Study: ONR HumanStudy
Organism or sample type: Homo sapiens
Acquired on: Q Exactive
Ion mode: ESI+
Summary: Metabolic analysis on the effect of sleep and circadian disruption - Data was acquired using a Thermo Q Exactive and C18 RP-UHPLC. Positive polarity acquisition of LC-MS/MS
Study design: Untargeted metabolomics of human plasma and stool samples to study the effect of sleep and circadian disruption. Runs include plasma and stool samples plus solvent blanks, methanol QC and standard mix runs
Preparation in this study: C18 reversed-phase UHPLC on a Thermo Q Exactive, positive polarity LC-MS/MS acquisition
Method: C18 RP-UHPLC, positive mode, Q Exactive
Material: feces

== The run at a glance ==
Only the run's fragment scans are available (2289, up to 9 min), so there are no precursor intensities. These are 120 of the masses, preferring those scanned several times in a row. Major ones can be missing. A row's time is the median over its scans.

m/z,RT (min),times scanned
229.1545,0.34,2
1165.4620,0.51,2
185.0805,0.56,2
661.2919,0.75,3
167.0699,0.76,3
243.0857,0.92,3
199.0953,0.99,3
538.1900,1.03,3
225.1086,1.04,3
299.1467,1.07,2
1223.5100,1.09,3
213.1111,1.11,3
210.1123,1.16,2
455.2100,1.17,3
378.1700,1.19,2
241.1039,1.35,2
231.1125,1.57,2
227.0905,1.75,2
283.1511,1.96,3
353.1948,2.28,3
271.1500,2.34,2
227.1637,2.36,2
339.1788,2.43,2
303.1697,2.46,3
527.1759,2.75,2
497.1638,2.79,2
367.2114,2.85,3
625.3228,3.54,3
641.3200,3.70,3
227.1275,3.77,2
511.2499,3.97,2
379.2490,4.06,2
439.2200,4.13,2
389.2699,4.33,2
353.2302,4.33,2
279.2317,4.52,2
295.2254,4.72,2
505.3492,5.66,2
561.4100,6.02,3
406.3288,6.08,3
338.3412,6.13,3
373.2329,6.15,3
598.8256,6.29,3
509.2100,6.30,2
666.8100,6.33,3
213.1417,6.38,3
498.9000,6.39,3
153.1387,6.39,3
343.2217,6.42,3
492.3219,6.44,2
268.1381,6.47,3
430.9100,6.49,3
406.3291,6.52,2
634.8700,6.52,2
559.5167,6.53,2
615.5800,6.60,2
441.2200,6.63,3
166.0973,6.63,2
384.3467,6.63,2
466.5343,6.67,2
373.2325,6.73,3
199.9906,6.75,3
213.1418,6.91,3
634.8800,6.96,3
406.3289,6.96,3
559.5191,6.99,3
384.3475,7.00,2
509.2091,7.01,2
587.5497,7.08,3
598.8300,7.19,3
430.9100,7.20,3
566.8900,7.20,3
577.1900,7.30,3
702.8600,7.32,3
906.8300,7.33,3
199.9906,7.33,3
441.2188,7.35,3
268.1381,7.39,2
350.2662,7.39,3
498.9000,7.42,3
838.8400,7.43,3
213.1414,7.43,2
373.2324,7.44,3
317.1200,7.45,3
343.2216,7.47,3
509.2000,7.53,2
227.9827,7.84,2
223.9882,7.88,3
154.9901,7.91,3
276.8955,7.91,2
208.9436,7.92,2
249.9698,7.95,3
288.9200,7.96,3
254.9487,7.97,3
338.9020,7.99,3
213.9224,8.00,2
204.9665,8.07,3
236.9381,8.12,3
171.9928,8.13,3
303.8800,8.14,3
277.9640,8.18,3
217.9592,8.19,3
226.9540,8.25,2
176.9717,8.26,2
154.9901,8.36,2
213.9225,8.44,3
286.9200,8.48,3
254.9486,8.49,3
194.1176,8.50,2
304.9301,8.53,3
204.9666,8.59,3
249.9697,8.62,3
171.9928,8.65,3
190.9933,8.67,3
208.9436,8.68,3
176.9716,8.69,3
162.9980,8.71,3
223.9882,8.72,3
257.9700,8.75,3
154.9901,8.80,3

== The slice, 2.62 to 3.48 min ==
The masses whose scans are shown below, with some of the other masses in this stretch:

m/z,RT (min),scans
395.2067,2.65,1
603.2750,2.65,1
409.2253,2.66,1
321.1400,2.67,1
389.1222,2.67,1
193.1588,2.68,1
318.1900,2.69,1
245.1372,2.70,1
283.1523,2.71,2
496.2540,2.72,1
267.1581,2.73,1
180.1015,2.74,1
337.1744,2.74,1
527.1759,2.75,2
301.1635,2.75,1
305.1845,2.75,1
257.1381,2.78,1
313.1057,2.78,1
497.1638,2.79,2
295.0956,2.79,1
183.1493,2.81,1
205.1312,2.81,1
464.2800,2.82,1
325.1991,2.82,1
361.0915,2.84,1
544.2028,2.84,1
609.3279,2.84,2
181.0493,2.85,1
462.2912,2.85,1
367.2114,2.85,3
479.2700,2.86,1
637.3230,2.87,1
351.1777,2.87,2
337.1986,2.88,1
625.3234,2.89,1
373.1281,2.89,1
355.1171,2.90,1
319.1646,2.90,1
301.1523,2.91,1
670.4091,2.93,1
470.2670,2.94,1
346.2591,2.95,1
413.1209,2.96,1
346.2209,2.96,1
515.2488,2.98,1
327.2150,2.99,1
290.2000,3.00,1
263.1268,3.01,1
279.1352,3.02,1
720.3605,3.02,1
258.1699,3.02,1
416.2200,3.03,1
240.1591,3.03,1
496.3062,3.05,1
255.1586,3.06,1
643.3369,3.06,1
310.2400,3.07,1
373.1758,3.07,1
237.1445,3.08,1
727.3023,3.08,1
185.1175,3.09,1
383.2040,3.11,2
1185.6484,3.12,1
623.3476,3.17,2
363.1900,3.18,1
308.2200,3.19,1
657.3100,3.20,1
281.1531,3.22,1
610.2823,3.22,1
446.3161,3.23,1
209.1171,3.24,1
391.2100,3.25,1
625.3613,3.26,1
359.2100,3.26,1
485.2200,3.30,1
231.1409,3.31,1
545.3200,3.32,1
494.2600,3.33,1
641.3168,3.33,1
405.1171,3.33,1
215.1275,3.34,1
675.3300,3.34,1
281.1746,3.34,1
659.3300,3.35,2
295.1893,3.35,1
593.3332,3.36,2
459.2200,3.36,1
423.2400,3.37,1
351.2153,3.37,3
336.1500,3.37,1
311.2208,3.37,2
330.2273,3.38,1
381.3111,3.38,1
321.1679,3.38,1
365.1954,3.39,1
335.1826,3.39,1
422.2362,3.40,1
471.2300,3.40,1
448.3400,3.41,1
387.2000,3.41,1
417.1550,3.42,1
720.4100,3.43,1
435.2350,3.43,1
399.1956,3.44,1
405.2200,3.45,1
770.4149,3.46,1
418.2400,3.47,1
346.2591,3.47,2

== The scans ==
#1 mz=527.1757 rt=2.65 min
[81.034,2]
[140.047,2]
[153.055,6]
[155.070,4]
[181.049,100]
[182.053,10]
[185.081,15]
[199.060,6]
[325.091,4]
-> [M+H]+ of C24H30O13; a weak lead is COc1cc(C(=O)OCC2OC(Oc3cc(OC)c(OC)c(OC)c3)C(O)C(O)C2O)cc(OC)c1O or something close to it. Confidence 0.53. Class: Tannins.
Chance of each structure for C24H30O13 [M+H]+: COc1cc(C(=O)OCC2OC(Oc3cc(OC)c(OC)c(OC)c3)C(O)C(O)C2O)cc(OC)c1O: 12%; COc1cc(OC)c(OC2OC(COC(=O)c3cc(OC)c(O)c(OC)c3)C(O)C(O)C2O)c(OC)c1 (in silico): 4%; something else: 84%
Assigned peaks: 153.055 C8H9O3+; 155.070 C8H11O3+; 181.049 C9H9O4+; 185.081 C9H13O4+; 199.060 C9H11O5+; 325.091 C15H17O8+

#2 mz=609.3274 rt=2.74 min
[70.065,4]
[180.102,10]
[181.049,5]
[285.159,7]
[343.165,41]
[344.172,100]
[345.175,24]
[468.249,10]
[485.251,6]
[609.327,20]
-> Ion formula probably C33H45N4O7+. Confidence 0.79. Class: Tetrapyrroles and derivatives.
Assigned peaks: 70.065 C4H8N+; 180.102 C10H14NO2+; 181.049 C9H9O4+; 285.159 C17H21N2O2+; 343.165 C19H23N2O4+; 344.172 C16H26NO7+; 468.249 C26H34N3O5+ (loss of C7H11NO2); 485.251 C28H37O7+ (loss of C5H8N4); 609.327 C33H45N4O7+ precursor

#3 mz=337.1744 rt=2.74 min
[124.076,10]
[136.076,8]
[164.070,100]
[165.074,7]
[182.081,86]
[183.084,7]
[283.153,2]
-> Ion formula probably C17H25N2O5+. Another ion of the same compound would help confirm this. Confidence 0.56.
Assigned peaks: 124.076 C7H10NO+; 136.076 C8H10NO+; 164.070 C9H10NO2+ (loss of C8H15NO3); 182.081 C9H12NO3+ (loss of C8H13NO2)

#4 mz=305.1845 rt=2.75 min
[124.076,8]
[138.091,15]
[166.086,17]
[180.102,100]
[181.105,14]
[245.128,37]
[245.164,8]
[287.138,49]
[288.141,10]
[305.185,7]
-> Ion formula probably C17H25N2O3+. This scan alone may not settle the call. Confidence 0.84.
Assigned peaks: 124.076 C7H10NO+ (loss of C10H15NO2); 138.091 C8H12NO+ (loss of C9H13NO2); 166.086 C9H12NO2+ (loss of C8H13NO); 180.102 C10H14NO2+ (loss of C7H11NO); 245.128 C14H17N2O2+ (loss of C3H8O); 245.164 C15H21N2O+ (loss of C2H4O2); 305.185 C17H25N2O3+ precursor

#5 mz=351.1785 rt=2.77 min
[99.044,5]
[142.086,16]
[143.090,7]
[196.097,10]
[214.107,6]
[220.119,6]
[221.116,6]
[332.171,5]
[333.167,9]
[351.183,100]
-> Neutral losses: H2O to 333.167.

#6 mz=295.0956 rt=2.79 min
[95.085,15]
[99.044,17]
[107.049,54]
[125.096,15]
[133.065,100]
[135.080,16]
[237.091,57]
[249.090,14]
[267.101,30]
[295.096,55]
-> Ion formula probably C18H15O4+. Confidence 0.64.
Assigned peaks: 99.044 C5H7O2+ (loss of C13H8O2); 107.049 C7H7O+ (loss of C11H8O3); 133.065 C9H9O+ (loss of C9H6O3); 237.091 C16H13O2+ (loss of C2H2O2); 249.090 C17H13O2+ (loss of CH2O2); 267.101 C17H15O3+ (loss of CO); 295.096 C18H15O4+ precursor

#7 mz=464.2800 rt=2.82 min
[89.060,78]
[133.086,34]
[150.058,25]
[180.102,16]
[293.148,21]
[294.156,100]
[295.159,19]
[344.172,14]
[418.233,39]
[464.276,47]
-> Small ions: 89.060 C4H9O2+.

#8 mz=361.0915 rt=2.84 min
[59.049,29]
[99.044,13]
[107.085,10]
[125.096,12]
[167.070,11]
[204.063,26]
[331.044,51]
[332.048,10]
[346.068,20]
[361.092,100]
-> Small ions: 107.085 C8H11+, 59.049 C3H7O+.

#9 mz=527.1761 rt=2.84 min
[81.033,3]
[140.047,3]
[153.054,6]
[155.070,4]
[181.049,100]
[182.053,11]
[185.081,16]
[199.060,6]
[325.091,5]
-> [M+H]+ of C24H30O13; a weak lead is COc1cc(C(=O)OCC2OC(Oc3cc(OC)c(OC)c(OC)c3)C(O)C(O)C2O)cc(OC)c1O or something close to it. Confidence 0.53. Class: Tannins.
Chance of each structure for C24H30O13 [M+H]+: COc1cc(C(=O)OCC2OC(Oc3cc(OC)c(OC)c(OC)c3)C(O)C(O)C2O)cc(OC)c1O: 12%; COc1cc(OC)c(OC2OC(COC(=O)c3cc(OC)c(O)c(OC)c3)C(O)C(O)C2O)c(OC)c1 (in silico): 4%; something else: 84%
Assigned peaks: 153.054 C8H9O3+; 155.070 C8H11O3+; 181.049 C9H9O4+; 185.081 C9H13O4+; 199.060 C9H11O5+; 325.091 C15H17O8+

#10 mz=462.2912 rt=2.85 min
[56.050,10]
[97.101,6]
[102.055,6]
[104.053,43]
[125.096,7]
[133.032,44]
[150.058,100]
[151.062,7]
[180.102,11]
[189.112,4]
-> Ion formula probably C23H44NO6S+. Confidence 0.72.
Assigned peaks: 56.050 C3H6N+; 97.101 C7H13+; 102.055 C4H8NO2+; 104.053 C4H10NS+; 133.032 C5H9O2S+; 150.058 C5H12NO2S+; 180.102 C10H14NO2+; 189.112 C9H17O4+

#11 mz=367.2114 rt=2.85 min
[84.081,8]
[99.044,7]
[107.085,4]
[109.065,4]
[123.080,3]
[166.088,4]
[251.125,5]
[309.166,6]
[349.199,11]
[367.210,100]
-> Small ions: 107.085 C8H11+, 84.081 C5H10N+.

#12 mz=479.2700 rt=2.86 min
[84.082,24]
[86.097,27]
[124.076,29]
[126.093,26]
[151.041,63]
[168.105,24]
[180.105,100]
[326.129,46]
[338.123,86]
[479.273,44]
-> Small ions: 86.097 C5H12N+, 84.082 C5H10N+.

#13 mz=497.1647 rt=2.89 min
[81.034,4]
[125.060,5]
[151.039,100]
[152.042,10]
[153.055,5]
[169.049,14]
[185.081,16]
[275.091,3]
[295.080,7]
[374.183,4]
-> [M+H]+ of C23H28O12; a weak lead is COc1cc(C(=O)OCC2OC(Oc3cc(OC)c(OC)c(OC)c3)C(O)C(O)C2O)ccc1O or something close to it. Confidence 0.53. Class: Tannins.
Chance of each structure for C23H28O12 [M+H]+: COc1cc(C(=O)OCC2OC(Oc3cc(OC)c(OC)c(OC)c3)C(O)C(O)C2O)ccc1O: 42%; something else: 58%
Assigned peaks: 125.060 C7H9O2+; 151.039 C8H7O3+; 153.055 C8H9O3+; 169.049 C8H9O4+; 185.081 C9H13O4+; 295.080 C14H15O7+

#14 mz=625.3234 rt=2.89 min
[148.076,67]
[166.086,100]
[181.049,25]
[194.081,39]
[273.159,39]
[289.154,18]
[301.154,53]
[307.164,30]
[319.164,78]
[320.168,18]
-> Ion formula probably C33H45N4O8+. Confidence 0.70.
Assigned peaks: 148.076 C9H10NO+; 166.086 C9H12NO2+; 181.049 C9H9O4+; 194.081 C10H12NO3+; 273.159 C16H21N2O2+; 289.154 C16H21N2O3+; 301.154 C17H21N2O3+; 307.164 C16H23N2O4+; 319.164 C17H23N2O4+

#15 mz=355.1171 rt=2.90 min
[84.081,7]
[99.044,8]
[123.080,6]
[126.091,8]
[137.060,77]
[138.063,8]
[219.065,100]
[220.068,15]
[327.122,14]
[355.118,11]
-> Ion formula probably C20H19O6+. Confidence 0.83.
Chance of each structure for C20H18O6 [M+H]+: CC1(C)C=Cc2c(cc3c(c2O)C(=O)CC(c2c(O)cccc2O)O3)O1: 4%; CC1(C)C=Cc2c(cc(O)c3c2OC(c2ccc(O)cc2)C(O)C3=O)O1: 4%; C=C(C)C1Cc2c(cc3c(c2O)C(=O)C(O)C(c2ccc(O)cc2)O3)O1: 3%; something else: 89%
Assigned peaks: 99.044 C5H7O2+; 137.060 C8H9O2+; 219.065 C12H11O4+ (loss of C8H8O2); 327.122 C19H19O5+ (loss of CO); 355.118 C20H19O6+ precursor

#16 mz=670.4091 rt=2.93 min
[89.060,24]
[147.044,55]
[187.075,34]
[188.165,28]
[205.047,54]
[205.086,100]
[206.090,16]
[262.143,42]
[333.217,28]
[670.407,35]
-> Small ions: 89.060 C4H9O2+.

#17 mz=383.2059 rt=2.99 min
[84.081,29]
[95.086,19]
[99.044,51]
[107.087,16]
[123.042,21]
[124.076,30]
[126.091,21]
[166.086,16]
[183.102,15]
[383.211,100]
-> Small ions: 95.086 C7H11+, 84.081 C5H10N+.

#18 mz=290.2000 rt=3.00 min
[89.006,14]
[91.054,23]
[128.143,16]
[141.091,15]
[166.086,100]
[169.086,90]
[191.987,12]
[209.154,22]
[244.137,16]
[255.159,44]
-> Small ions: 128.143 C8H18N+.

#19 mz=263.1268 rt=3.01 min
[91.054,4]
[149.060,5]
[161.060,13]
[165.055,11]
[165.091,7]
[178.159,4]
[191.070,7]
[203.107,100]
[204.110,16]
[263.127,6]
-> Likely formula C15H18O4 ([M+H]+, ion C15H19O4+). Confidence 0.75.
Assigned peaks: 91.054 C7H7+ (loss of C8H12O4); 149.060 C9H9O2+ (loss of C6H10O2); 161.060 C10H9O2+ (loss of C5H10O2); 165.055 C9H9O3+ (loss of C6H10O); 165.091 C10H13O2+ (loss of C5H6O2); 191.070 C11H11O3+ (loss of C4H8O); 203.107 C13H15O2+ (loss of C2H4O2); 263.127 C15H19O4+ precursor

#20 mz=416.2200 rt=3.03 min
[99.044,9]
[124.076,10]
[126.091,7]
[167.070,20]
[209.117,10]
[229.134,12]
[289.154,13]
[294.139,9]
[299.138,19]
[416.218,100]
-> Not annotated.

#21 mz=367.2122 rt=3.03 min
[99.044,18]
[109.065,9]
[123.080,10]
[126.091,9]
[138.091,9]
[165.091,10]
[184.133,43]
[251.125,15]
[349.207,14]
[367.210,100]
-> Unassigned.

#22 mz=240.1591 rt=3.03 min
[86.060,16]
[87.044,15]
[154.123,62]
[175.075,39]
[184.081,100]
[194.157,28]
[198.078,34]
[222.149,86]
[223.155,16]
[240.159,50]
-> Likely formula C13H21NO3 ([M+H]+, ion C13H22NO3+). Confidence 0.75.
Assigned peaks: 86.060 C4H8NO+ (loss of C9H14O2); 87.044 C4H7O2+ (loss of C9H15NO); 154.123 C9H16NO+ (loss of C4H6O2); 222.149 C13H20NO2+ (loss of H2O); 223.155 C13H21NO2+•; 240.159 C13H22NO3+ precursor

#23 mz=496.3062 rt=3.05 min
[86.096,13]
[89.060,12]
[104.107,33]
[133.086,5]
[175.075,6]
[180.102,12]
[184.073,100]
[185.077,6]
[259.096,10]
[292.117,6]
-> Probably PC 15:0, C23H46NO8P, as [M+H]+. Confidence 0.89.
Assigned peaks: 86.096 C5H12N+; 89.060 C4H9O2+; 104.107 C5H14NO+; 133.086 C6H13O3+; 175.075 C11H11O2+; 180.102 C10H14NO2+; 184.073 C5H15NO4P+; 259.096 C15H15O4+; 292.117 C8H23NO8P+

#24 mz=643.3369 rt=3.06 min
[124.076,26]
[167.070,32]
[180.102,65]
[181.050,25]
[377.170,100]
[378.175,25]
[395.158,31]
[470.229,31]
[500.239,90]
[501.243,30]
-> Not annotated.

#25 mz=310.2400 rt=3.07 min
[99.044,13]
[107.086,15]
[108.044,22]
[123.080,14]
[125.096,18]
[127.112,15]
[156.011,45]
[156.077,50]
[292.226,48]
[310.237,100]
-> Small ions: 107.086 C8H11+.

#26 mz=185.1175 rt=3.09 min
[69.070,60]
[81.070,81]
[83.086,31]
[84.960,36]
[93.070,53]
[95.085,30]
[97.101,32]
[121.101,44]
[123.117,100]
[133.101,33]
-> Likely formula C10H16O3 ([M+H]+, ion C10H17O3+). Confidence 0.70.
Chance of each structure: Sebacic acid, O=C(O)CCCCCCCCC(=O)O as [M+H-H2O]+: 7%; oxacycloundecane-2,3-dione, O=C1CCCCCCCCOC1=O as [M+H]+: 7%; 9-methyloxecane-2,8-dione, CC1COC(=O)CCCCCC1=O as [M+H]+: 5%; oxacycloundecane-2,11-dione, O=C1CCCCCCCCC(=O)O1 as [M+H]+: 4%; 3-pentyloxane-2,6-dione, CCCCCC1CCC(=O)OC1=O as [M+H]+: 3%; something else: 74%
Assigned peaks: 69.070 C5H9+ (loss of C5H8O3); 81.070 C6H9+ (loss of C4H8O3); 83.086 C6H11+ (loss of C4H6O3); 93.070 C7H9+ (loss of C3H8O3); 95.085 C7H11+ (loss of C3H6O3); 97.101 C7H13+ (loss of C3H4O3); 121.101 C9H13+ (loss of CH2O2 + H2O); 123.117 C9H15+ (loss of CH2O3)

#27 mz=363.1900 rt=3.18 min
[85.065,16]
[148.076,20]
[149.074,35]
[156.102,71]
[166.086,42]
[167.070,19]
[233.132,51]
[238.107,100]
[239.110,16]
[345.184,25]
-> No annotation.

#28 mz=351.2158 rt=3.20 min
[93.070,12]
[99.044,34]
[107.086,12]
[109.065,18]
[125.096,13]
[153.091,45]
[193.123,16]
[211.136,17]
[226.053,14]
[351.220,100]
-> Small ions: 107.086 C8H11+, 93.070 C7H9+.

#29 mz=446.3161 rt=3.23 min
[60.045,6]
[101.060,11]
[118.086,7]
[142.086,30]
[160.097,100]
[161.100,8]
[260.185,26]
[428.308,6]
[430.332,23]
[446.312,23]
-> Small ions: 118.086 C5H12NO2+, 60.045 C2H6NO+.

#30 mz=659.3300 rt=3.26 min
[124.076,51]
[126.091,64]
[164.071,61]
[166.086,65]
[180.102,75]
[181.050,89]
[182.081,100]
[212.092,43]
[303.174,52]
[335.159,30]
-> Unassigned.

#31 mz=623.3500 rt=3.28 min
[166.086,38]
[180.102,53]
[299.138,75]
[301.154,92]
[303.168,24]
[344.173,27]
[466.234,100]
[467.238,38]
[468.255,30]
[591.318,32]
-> Not annotated.

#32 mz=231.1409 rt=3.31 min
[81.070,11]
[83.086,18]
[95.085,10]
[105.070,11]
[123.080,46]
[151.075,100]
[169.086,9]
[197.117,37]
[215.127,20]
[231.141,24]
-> Ion formula probably C12H23O2S+. This spectrum alone may not be enough to confirm it. Some main peaks are unassigned, so the spectrum may be mixed.

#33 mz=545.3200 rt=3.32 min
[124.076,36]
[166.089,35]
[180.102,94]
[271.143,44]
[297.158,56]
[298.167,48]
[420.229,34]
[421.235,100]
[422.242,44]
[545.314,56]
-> No confident match or formula.

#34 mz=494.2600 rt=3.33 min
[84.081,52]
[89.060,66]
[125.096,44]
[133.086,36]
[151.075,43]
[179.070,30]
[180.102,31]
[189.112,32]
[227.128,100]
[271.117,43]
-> Ion formula probably C22H40NO11+. This scan alone may not settle the call. Confidence 0.75.
Assigned peaks: 89.060 C4H9O2+; 133.086 C6H13O3+; 151.075 C9H11O2+; 179.070 C10H11O3+; 180.102 C10H14NO2+; 189.112 C9H17O4+; 227.128 C12H19O4+; 271.117 C13H19O6+

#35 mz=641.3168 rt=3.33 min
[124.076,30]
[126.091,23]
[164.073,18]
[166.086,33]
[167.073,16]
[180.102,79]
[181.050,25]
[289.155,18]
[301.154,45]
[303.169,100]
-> No annotation.

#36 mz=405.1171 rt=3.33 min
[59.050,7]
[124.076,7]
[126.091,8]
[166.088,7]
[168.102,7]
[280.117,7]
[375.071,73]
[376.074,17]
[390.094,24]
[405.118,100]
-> Ion formula probably C20H21O9+. Confidence 0.59.
Assigned peaks: 59.050 C3H7O+; 375.071 C18H15O9+ (loss of C2H6); 390.094 C19H18O9+•; 405.118 C20H21O9+ precursor

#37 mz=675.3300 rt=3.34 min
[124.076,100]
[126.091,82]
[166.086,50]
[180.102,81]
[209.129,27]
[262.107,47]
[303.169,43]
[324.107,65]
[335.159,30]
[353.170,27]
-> No confident match or formula.

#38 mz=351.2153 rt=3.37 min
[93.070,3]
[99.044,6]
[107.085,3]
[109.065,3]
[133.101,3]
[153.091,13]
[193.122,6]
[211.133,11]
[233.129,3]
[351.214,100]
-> Likely formula C20H30O5 ([M+H]+, ion C20H31O5+). Confidence 0.71.
Assigned peaks: 93.070 C7H9+; 99.044 C5H7O2+; 107.085 C8H11+; 109.065 C7H9O+; 133.101 C10H13+; 153.091 C9H13O2+ (loss of C11H18O3); 193.122 C12H17O2+ (loss of C8H14O3); 211.133 C12H19O3+ (loss of C8H12O2); 351.214 C20H31O5+ precursor

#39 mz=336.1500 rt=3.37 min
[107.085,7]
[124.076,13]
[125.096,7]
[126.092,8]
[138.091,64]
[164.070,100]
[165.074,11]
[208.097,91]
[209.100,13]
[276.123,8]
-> Small ions: 126.092 C7H12NO+, 107.085 C8H11+.

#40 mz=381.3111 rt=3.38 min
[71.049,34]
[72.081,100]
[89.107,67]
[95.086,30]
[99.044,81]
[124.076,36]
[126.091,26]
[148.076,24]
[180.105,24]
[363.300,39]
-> Ion formula probably C22H41N2O3+. This spectrum alone may not be enough to confirm it. Confidence 0.59.
Assigned peaks: 71.049 C4H7O+; 72.081 C4H10N+; 89.107 C4H13N2+; 95.086 C7H11+; 99.044 C5H7O2+; 124.076 C7H10NO+; 126.091 C7H12NO+; 148.076 C9H10NO+; 363.300 C22H39N2O2+ (loss of H2O)

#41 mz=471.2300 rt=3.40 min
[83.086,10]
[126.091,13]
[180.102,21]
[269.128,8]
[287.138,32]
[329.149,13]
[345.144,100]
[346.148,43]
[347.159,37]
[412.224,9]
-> Small ions: 83.086 C6H11+.

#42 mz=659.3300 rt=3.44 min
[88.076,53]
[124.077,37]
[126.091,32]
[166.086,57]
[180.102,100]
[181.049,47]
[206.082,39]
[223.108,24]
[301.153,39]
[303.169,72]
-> Small ions: 88.076 C4H10NO+.

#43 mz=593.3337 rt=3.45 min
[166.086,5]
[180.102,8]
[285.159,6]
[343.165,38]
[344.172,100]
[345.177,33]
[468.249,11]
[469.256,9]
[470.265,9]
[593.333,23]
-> Likely formula C33H44N4O6 ([M+H]+, ion C33H45N4O6+). Confidence 0.73. Class: Tetrapyrroles and derivatives.
Chance of each structure for C33H44N4O6 [M+H]+: CCC1=C(C)C(Cc2[nH]c(C=C3N=C(CC4NC(=O)C(C)C4CC)C(C)=C3CCC(=O)O)c(CCC(=O)O)c2C)NC1=O (in silico): 16%; something else: 84%
Assigned peaks: 166.086 C9H12NO2+; 180.102 C10H14NO2+; 285.159 C17H21N2O2+; 343.165 C19H23N2O4+; 344.172 C19H24N2O4+•; 468.249 C26H34N3O5+ (loss of C7H11NO); 469.256 C28H37O6+ (loss of C5H8N4); 470.265 C26H36N3O5+ (loss of C7H9NO); 593.333 C33H45N4O6+ precursor

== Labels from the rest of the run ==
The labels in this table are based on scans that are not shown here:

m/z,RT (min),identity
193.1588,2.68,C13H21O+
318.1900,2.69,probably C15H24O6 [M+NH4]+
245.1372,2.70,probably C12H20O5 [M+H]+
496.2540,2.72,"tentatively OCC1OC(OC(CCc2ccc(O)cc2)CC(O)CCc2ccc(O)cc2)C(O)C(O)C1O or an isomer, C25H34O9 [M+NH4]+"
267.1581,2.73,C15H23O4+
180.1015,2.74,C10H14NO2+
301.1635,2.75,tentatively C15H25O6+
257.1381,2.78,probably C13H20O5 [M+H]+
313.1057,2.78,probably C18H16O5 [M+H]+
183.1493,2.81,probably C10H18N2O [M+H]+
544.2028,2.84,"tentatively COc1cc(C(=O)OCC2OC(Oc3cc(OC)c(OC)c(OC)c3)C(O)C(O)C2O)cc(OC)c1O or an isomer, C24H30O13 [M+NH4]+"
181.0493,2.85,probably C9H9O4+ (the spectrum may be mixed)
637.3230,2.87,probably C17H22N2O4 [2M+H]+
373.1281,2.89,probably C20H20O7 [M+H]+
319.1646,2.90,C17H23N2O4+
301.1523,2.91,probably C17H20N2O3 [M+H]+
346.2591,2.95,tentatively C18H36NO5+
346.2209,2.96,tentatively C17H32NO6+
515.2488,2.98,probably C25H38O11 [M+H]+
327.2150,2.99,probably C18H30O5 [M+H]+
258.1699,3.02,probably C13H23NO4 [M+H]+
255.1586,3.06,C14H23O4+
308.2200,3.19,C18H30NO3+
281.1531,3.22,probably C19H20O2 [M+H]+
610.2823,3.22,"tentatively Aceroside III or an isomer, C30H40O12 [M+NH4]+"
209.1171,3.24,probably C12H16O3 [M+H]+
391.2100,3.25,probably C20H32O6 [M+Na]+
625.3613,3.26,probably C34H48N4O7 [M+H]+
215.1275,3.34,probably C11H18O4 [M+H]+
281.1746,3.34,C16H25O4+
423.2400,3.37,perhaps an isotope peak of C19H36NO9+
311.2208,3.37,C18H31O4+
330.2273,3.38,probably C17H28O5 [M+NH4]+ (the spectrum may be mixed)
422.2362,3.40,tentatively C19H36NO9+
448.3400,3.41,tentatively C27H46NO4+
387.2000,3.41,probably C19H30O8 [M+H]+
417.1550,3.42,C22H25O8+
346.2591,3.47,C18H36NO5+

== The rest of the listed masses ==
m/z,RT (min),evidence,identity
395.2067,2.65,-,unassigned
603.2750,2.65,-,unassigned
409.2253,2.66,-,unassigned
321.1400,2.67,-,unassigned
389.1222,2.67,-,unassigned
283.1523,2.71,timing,probably [M+H-H2O]+ of the molecule that gives 318.1900 (C15H24O6)
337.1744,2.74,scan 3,tentatively C17H25N2O5+
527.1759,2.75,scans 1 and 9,"tentatively COc1cc(C(=O)OCC2OC(Oc3cc(OC)c(OC)c(OC)c3)C(O)C(O)C2O)cc(OC)c1O or an isomer, C24H30O13 [M+H]+"
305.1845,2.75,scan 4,tentatively C17H25N2O3+
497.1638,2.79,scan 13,"tentatively COc1cc(C(=O)OCC2OC(Oc3cc(OC)c(OC)c(OC)c3)C(O)C(O)C2O)ccc1O or an isomer, C23H28O12 [M+H]+"
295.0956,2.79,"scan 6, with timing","tentatively C18H15O4+, though it may just be [M+K]+ of the molecule that gives 257.1381 (C13H20O5)"
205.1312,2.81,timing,probably [M+Na]+ of the molecule that gives 183.1493 (C10H18N2O)
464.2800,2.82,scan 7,unassigned
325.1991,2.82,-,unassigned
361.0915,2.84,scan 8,unassigned
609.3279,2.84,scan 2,tentatively C33H45N4O7+
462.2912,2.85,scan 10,tentatively C23H44NO6S+
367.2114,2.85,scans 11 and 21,unassigned
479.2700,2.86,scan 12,unassigned
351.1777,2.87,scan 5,unassigned
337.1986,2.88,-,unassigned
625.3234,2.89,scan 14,tentatively C33H45N4O8+
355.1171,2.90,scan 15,tentatively C20H19O6+
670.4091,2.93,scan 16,unassigned
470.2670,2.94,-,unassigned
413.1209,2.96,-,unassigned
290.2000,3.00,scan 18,unassigned
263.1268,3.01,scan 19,probably C15H18O4 [M+H]+
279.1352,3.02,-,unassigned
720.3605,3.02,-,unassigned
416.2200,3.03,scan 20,unassigned
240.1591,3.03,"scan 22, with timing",probably [M+H-H2O]+ of the molecule that gives 258.1699 (C13H23NO4)
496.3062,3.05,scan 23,"likely PC 15:0, C23H46NO8P [M+H]+"
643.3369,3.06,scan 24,unassigned
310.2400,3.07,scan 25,unassigned
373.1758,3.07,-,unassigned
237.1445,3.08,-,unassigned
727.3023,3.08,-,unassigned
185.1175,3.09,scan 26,probably C10H16O3 [M+H]+
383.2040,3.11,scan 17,unassigned
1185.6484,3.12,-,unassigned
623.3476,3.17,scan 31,unassigned
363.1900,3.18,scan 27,unassigned
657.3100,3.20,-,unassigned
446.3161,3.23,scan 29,unassigned
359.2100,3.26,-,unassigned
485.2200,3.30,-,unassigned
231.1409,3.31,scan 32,tentatively C12H23O2S+ (the spectrum may be mixed)
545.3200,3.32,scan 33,unassigned
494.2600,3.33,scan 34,tentatively C22H40NO11+
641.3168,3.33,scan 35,unassigned
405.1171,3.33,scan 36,tentatively C20H21O9+
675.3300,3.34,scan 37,unassigned
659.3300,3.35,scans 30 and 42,unassigned
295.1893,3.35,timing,probably [M+H-H2O]+ of the molecule that gives 330.2273 (C17H28O5)
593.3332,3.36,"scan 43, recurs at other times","probably C33H44N4O6 [M+H]+ (perhaps background, or a peak's tail)"
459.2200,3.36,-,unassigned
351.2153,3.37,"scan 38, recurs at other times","probably C20H30O5 [M+H]+ (perhaps background, or a peak's tail)"
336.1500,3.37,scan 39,unassigned
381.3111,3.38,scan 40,tentatively C22H41N2O3+
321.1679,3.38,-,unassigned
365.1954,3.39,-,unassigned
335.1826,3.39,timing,probably [M+Na]+ of the molecule that gives 330.2273 (C17H28O5)
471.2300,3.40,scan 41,unassigned
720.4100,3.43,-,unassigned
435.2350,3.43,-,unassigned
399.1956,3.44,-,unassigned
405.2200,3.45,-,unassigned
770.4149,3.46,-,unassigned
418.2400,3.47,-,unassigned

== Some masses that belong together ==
- At 2.69 min, 2 masses probably come from one molecule, C15H24O6: 318.1900 [M+NH4]+ and 283.1523 [M+H-H2O]+.
- At 2.81 min, 2 masses probably come from one molecule, C10H18N2O: 183.1493 [M+H]+ and 205.1312 [M+Na]+.
- At 3.02 min, 2 masses probably come from one molecule, C13H23NO4: 258.1699 [M+H]+ and 240.1591 [M+H-H2O]+.
- At 3.38 min, 3 masses probably come from one molecule, C17H28O5: 330.2273 [M+NH4]+, 335.1826 [M+Na]+ and 295.1893 [M+H-H2O]+.